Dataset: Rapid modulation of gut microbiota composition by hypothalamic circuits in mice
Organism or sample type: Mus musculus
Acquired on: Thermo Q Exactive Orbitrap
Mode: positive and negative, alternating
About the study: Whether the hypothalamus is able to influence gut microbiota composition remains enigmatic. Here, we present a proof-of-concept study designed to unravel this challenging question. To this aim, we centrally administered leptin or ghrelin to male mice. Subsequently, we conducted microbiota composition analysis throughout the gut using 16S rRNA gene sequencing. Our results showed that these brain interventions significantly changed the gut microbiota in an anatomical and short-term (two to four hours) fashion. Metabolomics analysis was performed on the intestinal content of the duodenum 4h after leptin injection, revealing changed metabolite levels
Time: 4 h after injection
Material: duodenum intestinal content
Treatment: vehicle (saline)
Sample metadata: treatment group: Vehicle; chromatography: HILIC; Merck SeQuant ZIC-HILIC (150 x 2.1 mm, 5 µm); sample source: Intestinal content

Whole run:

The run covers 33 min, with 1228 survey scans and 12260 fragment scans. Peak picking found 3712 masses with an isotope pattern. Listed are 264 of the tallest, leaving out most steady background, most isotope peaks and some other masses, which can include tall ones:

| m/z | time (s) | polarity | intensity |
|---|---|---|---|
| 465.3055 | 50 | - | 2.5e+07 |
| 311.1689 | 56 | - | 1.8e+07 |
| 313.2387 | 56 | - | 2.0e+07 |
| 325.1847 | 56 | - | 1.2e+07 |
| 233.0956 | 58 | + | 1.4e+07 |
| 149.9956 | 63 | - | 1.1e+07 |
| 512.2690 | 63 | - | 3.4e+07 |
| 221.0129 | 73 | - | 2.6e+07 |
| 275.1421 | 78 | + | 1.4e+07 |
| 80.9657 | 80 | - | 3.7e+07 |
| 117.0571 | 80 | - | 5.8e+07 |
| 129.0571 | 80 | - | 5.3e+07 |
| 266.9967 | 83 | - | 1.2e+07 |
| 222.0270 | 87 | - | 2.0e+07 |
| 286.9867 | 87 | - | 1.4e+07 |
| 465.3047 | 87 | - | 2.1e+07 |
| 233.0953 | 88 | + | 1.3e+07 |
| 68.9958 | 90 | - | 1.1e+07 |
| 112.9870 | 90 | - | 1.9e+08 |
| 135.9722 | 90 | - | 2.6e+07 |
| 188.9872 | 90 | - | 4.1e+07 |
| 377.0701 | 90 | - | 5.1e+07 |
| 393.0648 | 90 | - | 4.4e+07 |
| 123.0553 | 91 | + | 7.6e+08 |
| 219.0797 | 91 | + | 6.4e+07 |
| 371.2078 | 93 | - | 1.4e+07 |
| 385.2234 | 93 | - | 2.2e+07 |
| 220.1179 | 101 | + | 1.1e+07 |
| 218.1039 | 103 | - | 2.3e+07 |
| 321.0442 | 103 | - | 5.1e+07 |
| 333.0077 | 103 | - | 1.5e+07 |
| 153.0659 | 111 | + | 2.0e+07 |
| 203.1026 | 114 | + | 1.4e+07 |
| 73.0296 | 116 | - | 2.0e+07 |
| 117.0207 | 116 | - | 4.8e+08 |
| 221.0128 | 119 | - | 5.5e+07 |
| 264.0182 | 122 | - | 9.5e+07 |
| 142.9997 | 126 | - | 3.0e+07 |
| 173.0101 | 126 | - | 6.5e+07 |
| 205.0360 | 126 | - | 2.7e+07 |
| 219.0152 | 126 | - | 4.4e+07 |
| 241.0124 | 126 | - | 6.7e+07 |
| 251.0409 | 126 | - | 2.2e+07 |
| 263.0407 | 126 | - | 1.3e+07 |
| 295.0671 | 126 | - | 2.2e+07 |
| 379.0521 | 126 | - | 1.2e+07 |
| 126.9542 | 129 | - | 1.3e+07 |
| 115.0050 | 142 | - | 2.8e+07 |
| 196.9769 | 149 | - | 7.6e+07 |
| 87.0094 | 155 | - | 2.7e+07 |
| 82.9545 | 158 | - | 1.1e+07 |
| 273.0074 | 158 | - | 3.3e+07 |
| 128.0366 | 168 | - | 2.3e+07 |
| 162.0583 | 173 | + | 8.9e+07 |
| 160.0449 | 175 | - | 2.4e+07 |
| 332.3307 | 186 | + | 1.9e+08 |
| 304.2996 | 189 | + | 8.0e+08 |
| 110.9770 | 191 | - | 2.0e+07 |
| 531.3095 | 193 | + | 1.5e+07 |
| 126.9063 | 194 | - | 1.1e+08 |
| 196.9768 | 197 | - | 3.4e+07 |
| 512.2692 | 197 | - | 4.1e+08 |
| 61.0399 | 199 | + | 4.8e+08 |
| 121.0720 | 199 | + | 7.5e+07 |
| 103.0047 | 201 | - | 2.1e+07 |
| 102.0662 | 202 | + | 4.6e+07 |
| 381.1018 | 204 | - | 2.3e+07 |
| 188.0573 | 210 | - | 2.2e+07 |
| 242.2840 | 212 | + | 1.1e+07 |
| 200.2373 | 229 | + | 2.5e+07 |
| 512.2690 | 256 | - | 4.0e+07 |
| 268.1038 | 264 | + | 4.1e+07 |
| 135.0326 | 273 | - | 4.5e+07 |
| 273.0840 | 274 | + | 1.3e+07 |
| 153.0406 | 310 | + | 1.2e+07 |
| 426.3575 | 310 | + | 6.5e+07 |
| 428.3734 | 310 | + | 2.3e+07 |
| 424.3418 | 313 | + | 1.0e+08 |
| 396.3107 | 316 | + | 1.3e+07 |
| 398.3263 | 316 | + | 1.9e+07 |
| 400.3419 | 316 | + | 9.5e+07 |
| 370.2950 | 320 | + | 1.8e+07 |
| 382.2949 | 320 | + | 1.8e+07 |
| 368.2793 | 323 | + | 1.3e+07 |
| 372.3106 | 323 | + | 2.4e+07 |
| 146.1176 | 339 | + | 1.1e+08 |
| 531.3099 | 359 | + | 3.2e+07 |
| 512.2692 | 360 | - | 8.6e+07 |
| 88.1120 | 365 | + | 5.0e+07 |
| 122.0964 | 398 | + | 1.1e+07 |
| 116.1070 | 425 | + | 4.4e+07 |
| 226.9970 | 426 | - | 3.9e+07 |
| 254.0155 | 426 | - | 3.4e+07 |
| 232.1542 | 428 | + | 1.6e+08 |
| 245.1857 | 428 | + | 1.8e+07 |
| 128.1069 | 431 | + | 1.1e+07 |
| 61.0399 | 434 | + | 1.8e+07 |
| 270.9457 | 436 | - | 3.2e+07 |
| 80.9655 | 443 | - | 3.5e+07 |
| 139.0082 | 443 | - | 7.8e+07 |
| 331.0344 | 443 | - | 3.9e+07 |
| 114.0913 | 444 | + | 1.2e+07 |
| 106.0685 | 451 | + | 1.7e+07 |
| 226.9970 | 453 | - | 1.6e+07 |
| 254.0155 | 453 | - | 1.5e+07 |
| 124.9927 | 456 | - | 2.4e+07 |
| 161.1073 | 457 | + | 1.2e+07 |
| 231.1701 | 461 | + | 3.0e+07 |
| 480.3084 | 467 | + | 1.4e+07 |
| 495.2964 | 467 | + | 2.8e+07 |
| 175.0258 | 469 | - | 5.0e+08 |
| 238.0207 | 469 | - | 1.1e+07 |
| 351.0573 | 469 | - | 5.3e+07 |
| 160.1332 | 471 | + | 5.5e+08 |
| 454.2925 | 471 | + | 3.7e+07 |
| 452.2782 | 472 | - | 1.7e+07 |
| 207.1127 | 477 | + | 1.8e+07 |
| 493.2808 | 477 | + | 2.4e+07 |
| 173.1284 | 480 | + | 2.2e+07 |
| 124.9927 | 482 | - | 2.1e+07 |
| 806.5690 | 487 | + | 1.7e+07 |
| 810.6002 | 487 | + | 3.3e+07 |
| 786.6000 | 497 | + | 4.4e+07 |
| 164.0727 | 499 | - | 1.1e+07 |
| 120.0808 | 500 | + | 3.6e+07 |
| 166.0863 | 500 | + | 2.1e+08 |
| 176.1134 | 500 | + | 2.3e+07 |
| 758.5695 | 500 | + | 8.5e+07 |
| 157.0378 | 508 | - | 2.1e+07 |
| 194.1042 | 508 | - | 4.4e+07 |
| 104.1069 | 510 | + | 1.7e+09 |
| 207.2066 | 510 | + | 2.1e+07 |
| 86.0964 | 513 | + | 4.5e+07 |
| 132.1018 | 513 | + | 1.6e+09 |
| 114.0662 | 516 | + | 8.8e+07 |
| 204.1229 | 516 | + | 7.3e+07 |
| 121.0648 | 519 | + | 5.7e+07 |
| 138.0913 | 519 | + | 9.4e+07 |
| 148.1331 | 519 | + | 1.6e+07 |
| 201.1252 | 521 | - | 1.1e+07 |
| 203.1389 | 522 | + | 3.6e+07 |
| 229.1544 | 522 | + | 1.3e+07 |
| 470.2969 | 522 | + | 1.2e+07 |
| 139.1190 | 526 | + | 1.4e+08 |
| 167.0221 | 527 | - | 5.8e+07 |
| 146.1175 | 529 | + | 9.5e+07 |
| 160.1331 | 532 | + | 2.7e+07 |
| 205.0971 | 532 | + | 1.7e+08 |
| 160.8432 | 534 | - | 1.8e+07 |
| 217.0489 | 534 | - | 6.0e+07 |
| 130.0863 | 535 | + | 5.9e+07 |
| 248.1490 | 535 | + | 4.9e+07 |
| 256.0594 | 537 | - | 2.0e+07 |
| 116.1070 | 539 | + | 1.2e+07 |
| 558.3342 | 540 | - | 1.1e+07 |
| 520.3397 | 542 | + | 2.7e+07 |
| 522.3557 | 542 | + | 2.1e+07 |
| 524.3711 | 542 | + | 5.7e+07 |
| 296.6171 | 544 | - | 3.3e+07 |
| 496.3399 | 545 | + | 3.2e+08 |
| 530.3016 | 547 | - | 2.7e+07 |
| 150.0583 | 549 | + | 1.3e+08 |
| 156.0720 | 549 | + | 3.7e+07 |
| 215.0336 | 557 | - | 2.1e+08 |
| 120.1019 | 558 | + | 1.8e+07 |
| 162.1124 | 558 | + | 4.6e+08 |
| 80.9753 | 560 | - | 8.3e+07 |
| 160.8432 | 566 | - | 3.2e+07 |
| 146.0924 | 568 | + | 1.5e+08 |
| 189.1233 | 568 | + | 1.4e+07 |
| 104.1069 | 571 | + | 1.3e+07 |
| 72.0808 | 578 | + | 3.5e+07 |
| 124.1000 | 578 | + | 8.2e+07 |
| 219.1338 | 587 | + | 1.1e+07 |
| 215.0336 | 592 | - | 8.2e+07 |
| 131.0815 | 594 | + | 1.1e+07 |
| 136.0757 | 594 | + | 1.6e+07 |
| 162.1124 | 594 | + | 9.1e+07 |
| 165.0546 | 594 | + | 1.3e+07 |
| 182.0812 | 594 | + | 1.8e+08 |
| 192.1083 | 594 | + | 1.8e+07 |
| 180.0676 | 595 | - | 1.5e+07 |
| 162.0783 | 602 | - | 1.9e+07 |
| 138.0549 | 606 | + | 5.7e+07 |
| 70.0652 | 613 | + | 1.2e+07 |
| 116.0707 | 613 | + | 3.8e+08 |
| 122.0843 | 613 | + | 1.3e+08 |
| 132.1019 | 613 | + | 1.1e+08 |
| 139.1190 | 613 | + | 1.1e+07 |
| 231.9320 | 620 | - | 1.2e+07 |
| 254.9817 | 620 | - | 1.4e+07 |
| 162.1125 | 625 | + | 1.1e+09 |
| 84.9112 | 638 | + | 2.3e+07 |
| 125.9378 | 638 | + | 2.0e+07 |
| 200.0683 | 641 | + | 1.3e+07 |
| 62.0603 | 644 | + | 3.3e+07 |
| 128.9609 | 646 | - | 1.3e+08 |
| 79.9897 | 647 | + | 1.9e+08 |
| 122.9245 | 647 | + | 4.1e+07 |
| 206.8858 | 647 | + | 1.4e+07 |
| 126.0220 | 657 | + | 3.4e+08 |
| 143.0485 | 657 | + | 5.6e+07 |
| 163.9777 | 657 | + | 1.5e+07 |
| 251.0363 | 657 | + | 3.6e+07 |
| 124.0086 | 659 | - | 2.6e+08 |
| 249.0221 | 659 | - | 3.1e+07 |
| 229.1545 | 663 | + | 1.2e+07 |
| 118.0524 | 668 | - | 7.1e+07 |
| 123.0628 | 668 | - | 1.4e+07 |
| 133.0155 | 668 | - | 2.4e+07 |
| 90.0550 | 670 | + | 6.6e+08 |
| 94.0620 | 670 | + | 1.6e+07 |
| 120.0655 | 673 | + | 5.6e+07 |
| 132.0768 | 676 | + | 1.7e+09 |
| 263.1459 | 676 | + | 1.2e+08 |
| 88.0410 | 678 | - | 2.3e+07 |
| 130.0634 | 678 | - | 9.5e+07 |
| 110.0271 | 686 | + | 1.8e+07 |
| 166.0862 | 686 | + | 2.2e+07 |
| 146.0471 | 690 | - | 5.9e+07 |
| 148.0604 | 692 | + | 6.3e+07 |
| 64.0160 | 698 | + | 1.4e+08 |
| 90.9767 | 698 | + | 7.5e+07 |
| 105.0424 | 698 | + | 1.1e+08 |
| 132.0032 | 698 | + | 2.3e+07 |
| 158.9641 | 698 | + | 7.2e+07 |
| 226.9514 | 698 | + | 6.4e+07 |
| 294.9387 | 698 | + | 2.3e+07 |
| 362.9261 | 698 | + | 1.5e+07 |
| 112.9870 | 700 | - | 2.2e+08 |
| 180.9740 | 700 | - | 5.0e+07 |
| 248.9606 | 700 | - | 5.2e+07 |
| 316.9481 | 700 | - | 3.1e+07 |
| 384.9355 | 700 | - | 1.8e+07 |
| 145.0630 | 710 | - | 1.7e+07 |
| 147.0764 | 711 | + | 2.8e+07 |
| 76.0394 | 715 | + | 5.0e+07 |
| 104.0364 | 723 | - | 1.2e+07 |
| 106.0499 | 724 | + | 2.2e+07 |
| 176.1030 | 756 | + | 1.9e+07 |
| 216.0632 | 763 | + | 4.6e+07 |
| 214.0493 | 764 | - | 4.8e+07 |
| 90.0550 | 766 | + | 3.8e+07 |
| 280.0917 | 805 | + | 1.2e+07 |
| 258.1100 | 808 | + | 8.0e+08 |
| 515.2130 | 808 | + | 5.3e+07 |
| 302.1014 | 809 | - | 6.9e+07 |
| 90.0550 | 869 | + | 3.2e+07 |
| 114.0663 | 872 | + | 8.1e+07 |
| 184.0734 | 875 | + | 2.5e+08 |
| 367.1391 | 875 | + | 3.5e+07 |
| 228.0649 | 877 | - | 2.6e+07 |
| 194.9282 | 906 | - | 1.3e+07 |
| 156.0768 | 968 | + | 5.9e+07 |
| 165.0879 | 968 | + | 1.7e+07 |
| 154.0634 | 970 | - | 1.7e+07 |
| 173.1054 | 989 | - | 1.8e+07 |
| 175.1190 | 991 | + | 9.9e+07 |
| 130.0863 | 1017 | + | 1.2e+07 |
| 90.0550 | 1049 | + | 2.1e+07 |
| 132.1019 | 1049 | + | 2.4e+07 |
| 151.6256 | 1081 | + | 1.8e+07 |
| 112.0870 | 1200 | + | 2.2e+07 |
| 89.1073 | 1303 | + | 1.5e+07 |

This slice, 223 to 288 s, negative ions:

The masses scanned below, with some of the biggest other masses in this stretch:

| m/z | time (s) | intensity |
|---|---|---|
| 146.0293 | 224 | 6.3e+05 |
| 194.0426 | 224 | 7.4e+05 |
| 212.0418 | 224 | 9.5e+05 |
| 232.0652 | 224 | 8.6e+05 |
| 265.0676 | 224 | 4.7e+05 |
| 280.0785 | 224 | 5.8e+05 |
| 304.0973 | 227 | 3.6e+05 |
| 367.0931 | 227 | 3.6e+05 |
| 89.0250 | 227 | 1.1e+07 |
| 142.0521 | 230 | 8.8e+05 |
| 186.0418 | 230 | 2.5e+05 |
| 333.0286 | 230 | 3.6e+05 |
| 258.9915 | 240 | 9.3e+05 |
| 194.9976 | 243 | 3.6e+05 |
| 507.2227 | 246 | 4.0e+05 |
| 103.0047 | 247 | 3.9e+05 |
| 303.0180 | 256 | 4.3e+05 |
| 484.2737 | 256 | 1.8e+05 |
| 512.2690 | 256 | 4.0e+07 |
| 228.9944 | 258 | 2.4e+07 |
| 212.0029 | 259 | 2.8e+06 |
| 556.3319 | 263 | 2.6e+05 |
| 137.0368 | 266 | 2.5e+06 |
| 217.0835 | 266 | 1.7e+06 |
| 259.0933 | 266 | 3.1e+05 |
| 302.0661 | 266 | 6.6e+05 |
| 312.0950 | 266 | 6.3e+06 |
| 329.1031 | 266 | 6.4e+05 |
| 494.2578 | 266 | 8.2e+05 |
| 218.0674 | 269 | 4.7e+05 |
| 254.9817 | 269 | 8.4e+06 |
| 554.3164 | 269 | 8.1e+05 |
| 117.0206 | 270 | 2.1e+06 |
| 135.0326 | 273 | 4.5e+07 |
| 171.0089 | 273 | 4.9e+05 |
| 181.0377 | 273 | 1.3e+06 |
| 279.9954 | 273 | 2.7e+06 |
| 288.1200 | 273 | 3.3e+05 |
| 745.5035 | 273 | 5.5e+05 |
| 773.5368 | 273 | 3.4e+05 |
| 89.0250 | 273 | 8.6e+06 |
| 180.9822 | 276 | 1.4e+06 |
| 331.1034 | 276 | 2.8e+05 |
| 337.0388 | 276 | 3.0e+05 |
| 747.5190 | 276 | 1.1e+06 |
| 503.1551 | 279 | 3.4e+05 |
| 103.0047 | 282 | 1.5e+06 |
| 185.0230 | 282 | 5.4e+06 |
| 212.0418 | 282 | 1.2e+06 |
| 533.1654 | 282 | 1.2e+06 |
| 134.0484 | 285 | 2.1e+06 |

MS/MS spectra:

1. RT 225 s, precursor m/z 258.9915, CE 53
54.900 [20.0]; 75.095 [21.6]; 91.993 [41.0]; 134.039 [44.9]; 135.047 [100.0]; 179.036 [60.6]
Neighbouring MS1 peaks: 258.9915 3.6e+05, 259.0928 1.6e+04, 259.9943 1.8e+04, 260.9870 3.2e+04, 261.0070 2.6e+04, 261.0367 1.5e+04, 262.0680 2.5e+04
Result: Composition C9H7O7S-; not identified further. This scan alone may not settle the call. Some main peaks are unassigned, so the spectrum may be mixed.

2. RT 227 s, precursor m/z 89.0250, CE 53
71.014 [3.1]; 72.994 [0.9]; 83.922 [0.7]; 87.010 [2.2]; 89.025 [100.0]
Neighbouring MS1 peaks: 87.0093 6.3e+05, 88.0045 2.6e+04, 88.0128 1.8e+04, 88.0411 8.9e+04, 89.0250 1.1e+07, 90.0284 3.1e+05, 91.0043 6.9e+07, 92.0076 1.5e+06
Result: C3H5O3-; most likely C3H6O3 as [M-H]-. No structure assigned. (p = 0.84).
Peaks: 71.014 C3H3O2- | 72.994 C2HO3- | 89.025 precursor
Structure candidates for C3H6O3 [M-H]-, most likely first: Lactic acid, CC(O)C(=O)O: 0.24 | 1,1-dihydroxypropan-2-one, CC(=O)C(O)O: 0.08 | Dihydroxyacetone, O=C(CO)CO: 0.06 | prop-2-ene-1,1,2-triol, C=C(O)C(O)O: 0.05 | 3,3-dihydroxypropanal, O=CCC(O)O: 0.04 | something else: 0.53

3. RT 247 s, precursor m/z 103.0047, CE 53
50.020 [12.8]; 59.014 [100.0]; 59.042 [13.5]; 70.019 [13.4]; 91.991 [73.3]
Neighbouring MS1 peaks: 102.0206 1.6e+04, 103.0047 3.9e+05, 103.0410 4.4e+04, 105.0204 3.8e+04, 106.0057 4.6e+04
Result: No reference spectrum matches. Formula: undetermined. Precursor loses CO2 to 59.014. By mass alone: 59.014 C2H3O2-.

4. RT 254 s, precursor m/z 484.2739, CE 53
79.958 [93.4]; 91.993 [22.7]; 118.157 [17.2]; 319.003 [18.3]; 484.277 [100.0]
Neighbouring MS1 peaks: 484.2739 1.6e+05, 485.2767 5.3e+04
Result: Tentatively CC(CC(=O)NCCS(=O)(=O)O)C1CCC2C3C(O)CC4CC(O)CCC4(C)C3CCC12C or a related isomer (C25H43NO6S, [M-H]-). This scan alone may not settle the call. (p = 0.67).
Structure candidates for C25H43NO6S [M-H]-, most likely first: CC(CC(=O)NCCS(=O)(=O)O)C1CCC2C3C(O)CC4CC(O)CCC4(C)C3CCC12C: 0.10 | CC12CCC(O)CC1CCC1C2CC(O)C2(C)C(CCCC(=O)NCCS(=O)(=O)O)CCC12: 0.04 | something else: 0.86

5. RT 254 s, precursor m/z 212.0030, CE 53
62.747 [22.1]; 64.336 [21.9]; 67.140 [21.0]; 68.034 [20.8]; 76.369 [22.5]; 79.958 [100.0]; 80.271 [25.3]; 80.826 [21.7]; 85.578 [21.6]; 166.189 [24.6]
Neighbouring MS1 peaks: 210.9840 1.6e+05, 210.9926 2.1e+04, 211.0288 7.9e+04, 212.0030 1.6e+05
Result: Likely inorganic or metal-containing ion. This scan alone may not settle the call. (p = 0.78)

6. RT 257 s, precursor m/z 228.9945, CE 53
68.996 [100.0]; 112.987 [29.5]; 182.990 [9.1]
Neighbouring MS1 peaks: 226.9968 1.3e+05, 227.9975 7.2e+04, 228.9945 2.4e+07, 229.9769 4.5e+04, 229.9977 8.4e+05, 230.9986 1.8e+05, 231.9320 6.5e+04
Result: Tentative composition C4H3F6O4-. (p = 0.84).
Peaks: 68.996 CF3- | 182.990 C3HF6O2-

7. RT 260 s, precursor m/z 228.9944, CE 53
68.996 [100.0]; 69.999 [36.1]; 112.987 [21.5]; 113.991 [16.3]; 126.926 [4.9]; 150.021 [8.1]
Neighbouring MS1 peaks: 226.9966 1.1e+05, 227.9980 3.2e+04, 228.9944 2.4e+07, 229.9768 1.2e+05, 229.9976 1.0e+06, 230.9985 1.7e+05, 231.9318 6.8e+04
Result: Composition C4H3F6O4-; not identified further. This scan alone may not settle the call. (p = 0.97).
Peaks: 68.996 CF3-

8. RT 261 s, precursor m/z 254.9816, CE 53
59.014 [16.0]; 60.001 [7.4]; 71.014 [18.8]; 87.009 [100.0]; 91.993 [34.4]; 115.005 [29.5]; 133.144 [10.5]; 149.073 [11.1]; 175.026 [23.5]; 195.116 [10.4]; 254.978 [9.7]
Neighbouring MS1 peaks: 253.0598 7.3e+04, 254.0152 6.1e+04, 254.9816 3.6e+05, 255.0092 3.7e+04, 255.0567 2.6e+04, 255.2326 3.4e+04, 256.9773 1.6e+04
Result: C6H7O9S-; most likely C6H8O9S as [M-H]-. No structure assigned. (p = 0.94).
Peaks: 59.014 C2H3O2- | 71.014 C3H3O2- | 87.009 C3H3O3- | 175.026 C6H7O6-
Structure candidates for C6H8O9S [M-H]-, most likely first: ascorbic acid 2-sulfate, O=C1OC(C(O)CO)C(O)=C1OS(=O)(=O)O: 0.43 | Ascorbic acid 3-sulfate, O=C1OC(C(O)CO)C(OS(=O)(=O)O)=C1O: 0.20 | something else: 0.37

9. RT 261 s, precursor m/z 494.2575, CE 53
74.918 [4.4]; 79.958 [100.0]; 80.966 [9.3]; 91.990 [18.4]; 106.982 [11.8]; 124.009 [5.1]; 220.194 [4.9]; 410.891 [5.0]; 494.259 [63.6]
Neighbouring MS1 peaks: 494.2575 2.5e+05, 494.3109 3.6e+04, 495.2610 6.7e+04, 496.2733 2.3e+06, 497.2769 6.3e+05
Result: C26H40NO6S-; most likely C26H41NO6S as [M-H]-. No structure assigned. (p = 0.87).
Peaks: 80.966 HO3S- | 494.259 precursor
Structure candidates for C26H41NO6S [M-H]-, most likely first: CC(=CCC(=O)NCCS(=O)(=O)O)C1CCC2C3C(O)CC4CC(=O)CCC4(C)C3CCC12C: 0.06 | CC(CCC(=O)NCCS(=O)(=O)O)C1CCC2C3C=CC4CC(=O)CCC4(C)C3CC(O)C12C (in silico): 0.04 | something else: 0.90

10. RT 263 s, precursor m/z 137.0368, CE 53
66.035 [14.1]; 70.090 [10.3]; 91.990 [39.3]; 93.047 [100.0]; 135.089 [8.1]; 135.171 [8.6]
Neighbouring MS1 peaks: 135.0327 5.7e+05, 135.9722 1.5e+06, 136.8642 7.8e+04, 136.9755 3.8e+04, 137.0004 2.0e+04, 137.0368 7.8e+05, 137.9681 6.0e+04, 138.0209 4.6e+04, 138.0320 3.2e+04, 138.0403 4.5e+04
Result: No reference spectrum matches. Formula: undetermined. Precursor loses CO2 to 93.047. By mass alone: 66.035 C4H4N-.

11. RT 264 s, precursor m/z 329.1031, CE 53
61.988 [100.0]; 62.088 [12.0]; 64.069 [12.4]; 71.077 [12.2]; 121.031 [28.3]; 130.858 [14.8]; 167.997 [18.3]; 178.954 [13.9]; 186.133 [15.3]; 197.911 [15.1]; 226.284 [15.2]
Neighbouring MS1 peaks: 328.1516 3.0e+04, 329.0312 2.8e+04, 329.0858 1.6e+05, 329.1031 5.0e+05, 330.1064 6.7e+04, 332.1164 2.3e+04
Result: Tentative composition C18H17O6-. This scan alone may not settle the call. Some main peaks are unassigned, so the spectrum may be mixed.

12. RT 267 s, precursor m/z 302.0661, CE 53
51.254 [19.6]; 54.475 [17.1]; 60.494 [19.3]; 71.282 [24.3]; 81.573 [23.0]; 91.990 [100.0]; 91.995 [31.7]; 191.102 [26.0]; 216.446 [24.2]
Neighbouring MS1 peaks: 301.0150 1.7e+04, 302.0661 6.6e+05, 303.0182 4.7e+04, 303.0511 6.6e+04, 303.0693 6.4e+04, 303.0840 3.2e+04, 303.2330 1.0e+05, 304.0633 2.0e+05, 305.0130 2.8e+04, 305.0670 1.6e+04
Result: Tentative composition C10H13ClN5O4-. Some main peaks are unassigned, so the spectrum may be mixed.

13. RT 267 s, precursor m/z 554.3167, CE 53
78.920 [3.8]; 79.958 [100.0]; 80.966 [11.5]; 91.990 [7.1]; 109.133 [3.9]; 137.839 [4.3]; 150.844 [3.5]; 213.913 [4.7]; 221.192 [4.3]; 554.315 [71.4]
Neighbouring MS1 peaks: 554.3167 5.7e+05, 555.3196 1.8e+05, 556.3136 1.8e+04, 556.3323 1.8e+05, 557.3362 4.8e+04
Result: C29H48NO7S-; most likely C29H49NO7S as [M-H]-. No structure assigned. This scan alone may not settle the call. (p = 0.84).
Peaks: 80.966 HO3S- | 221.192 C15H25O- | 554.315 precursor

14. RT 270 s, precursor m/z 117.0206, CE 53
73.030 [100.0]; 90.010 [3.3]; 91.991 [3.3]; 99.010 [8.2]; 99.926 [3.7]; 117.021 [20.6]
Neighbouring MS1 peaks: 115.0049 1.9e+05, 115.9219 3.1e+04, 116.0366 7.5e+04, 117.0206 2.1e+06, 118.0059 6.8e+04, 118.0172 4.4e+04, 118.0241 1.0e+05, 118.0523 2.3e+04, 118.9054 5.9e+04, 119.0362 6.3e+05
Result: Tentative composition C5HN4-. This ion alone may not settle the call.

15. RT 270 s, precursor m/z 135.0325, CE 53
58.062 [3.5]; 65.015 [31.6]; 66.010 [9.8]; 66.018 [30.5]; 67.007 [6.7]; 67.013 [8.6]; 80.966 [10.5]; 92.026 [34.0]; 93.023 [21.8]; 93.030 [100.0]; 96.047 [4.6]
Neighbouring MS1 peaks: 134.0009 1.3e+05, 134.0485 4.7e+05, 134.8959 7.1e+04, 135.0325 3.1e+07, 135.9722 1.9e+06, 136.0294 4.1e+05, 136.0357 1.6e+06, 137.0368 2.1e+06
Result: Tentative composition C5H3N4O-. Some main peaks are unassigned, so the spectrum may be mixed.

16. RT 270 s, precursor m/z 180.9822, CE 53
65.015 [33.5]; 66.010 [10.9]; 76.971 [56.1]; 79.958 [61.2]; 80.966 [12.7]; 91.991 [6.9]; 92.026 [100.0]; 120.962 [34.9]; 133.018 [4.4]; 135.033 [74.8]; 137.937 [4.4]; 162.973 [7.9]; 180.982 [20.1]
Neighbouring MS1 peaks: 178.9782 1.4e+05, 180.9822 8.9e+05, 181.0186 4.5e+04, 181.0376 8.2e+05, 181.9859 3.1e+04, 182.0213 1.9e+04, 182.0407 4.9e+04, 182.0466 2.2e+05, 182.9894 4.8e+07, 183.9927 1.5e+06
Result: Likely inorganic or metal-containing ion. This scan alone may not settle the call. (p = 0.78)

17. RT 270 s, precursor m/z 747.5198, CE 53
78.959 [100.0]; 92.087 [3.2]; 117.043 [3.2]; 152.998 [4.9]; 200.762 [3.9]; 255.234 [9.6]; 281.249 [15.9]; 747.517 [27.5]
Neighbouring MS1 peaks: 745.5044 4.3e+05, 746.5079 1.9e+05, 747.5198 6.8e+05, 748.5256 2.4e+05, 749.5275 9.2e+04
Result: Likely the lipid PA 36:1 (C39H75O8P, [M+HCOO]-). This scan alone may not settle the call. (p = 0.75).
Peaks: 78.959 O3P- | 255.234 C16H31O2- | 281.249 C18H33O2- | 747.517 precursor

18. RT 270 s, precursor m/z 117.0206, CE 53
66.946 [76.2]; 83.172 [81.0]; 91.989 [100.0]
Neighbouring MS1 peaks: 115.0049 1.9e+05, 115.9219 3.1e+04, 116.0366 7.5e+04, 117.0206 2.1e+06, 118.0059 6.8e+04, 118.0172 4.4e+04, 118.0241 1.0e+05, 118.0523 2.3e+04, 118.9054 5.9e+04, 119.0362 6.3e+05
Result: Tentative composition C5HN4-. This ion alone may not settle the call. Some main peaks are unassigned, so the spectrum may be mixed.

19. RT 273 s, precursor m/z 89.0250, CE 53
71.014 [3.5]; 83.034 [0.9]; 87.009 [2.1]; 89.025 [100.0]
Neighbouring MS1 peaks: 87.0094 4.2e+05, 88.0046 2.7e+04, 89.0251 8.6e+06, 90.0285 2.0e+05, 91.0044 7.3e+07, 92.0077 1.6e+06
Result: C3H5O3-; most likely C3H6O3 as [M-H]-. No structure assigned. (p = 0.89).
Peaks: 71.014 C3H3O2- | 89.025 precursor
Structure candidates for C3H6O3 [M-H]-, most likely first: Dihydroxyacetone, O=C(CO)CO: 0.22 | Lactic acid, CC(O)C(=O)O: 0.12 | 1,1-dihydroxypropan-2-one, CC(=O)C(O)O: 0.07 | Glyceraldehyde, O=CC(O)CO: 0.05 | something else: 0.54

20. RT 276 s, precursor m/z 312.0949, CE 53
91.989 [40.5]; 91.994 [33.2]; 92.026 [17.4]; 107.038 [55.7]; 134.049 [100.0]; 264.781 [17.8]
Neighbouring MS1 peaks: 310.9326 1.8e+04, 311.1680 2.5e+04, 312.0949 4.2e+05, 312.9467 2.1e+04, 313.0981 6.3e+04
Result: [M+HCOO]- of C10H13N5O4; best candidate, uncertain: Adenosine, Nc1ncnc2c1ncn2C1OC(CO)C(O)C1O. (p = 0.66).
Peaks: 92.026 C4H2N3- | 107.038 C6H5NO-• | 134.049 C7H6N2O-•
Structure candidates for C10H13N5O4 [M+HCOO]-, most likely first: Adenosine, Nc1ncnc2c1ncn2C1OC(CO)C(O)C1O: 0.66 | something else: 0.34

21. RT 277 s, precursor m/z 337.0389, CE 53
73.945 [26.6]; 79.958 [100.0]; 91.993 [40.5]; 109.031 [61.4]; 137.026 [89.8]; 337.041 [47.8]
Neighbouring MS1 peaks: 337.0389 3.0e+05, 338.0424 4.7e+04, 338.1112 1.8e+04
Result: Composition C15H13O7S-; not identified further. This scan alone may not settle the call.

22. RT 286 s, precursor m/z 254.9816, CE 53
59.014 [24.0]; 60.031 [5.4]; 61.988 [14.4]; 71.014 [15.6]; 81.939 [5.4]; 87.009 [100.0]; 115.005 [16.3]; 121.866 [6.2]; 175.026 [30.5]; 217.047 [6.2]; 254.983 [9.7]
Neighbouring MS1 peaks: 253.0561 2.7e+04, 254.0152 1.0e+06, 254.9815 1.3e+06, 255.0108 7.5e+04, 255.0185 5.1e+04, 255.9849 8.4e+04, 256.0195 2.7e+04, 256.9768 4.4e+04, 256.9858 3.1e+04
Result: Composition C6H7O9S-; not identified further. (p = 0.99).
Peaks: 59.014 C2H3O2- | 71.014 C3H3O2- | 87.009 C3H3O3- | 175.026 C6H7O6- | 254.983 precursor

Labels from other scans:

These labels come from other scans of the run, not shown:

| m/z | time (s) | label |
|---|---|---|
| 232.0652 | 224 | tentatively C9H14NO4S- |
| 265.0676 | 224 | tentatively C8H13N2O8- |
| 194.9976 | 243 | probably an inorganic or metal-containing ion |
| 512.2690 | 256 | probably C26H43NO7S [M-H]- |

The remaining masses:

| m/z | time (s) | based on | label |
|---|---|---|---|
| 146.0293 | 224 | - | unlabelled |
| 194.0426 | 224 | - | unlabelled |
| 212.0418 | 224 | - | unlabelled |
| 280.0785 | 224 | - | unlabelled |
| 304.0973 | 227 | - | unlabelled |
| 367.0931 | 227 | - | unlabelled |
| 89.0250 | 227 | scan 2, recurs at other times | probably C3H6O3 [M-H]- (perhaps background, or a peak's tail) |
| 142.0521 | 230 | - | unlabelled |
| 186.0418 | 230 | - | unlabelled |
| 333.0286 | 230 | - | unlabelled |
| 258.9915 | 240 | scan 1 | probably C9H7O7S- (the spectrum may be mixed) |
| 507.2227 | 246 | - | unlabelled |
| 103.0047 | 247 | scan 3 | unlabelled |
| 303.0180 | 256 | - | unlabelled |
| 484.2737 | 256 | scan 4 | tentatively CC(CC(=O)NCCS(=O)(=O)O)C1CCC2C3C(O)CC4CC(O)CCC4(C)C3CCC12C or an isomer, C25H43NO6S [M-H]- |
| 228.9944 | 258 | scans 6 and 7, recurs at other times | tentatively C4H3F6O4- (perhaps background, or a peak's tail) |
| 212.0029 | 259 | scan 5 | probably an inorganic or metal-containing ion |
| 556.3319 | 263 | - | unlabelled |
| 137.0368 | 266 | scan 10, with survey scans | probably an isotope peak of 135.0326 |
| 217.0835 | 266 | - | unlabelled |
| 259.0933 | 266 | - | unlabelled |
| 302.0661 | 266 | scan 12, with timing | probably [M+Cl]- of the molecule that gives 312.0950 (tentatively Adenosine) |
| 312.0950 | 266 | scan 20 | tentatively Adenosine, C10H13N5O4 [M+HCOO]- |
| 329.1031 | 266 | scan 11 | tentatively C18H17O6- (the spectrum may be mixed) |
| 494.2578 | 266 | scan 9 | probably C26H41NO6S [M-H]- |
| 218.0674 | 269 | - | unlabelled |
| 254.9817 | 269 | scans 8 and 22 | probably C6H8O9S [M-H]- |
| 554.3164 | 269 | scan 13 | probably C29H49NO7S [M-H]- |
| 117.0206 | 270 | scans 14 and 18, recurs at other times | tentatively C5HN4- (perhaps background, or a peak's tail) |
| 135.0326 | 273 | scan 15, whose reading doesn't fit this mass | unlabelled |
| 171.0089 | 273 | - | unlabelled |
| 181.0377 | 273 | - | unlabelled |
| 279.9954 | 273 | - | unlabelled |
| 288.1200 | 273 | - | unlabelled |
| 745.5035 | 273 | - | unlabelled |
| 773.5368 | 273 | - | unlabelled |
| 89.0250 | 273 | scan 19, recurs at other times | probably C3H6O3 [M-H]- (perhaps background, or a peak's tail) |
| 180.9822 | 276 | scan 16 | probably an inorganic or metal-containing ion |
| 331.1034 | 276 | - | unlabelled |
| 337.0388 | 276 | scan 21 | probably C15H13O7S- |
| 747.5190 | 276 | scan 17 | likely PA 36:1, C39H75O8P [M+HCOO]- |
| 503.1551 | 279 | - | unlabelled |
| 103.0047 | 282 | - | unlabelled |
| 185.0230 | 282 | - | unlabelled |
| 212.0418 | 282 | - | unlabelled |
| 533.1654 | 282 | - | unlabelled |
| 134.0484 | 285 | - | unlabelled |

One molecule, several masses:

- At 266 s, 2 masses probably come from one molecule, tentatively Adenosine (C10H13N5O4): 312.0950 [M+HCOO]- and 302.0661 [M+Cl]-.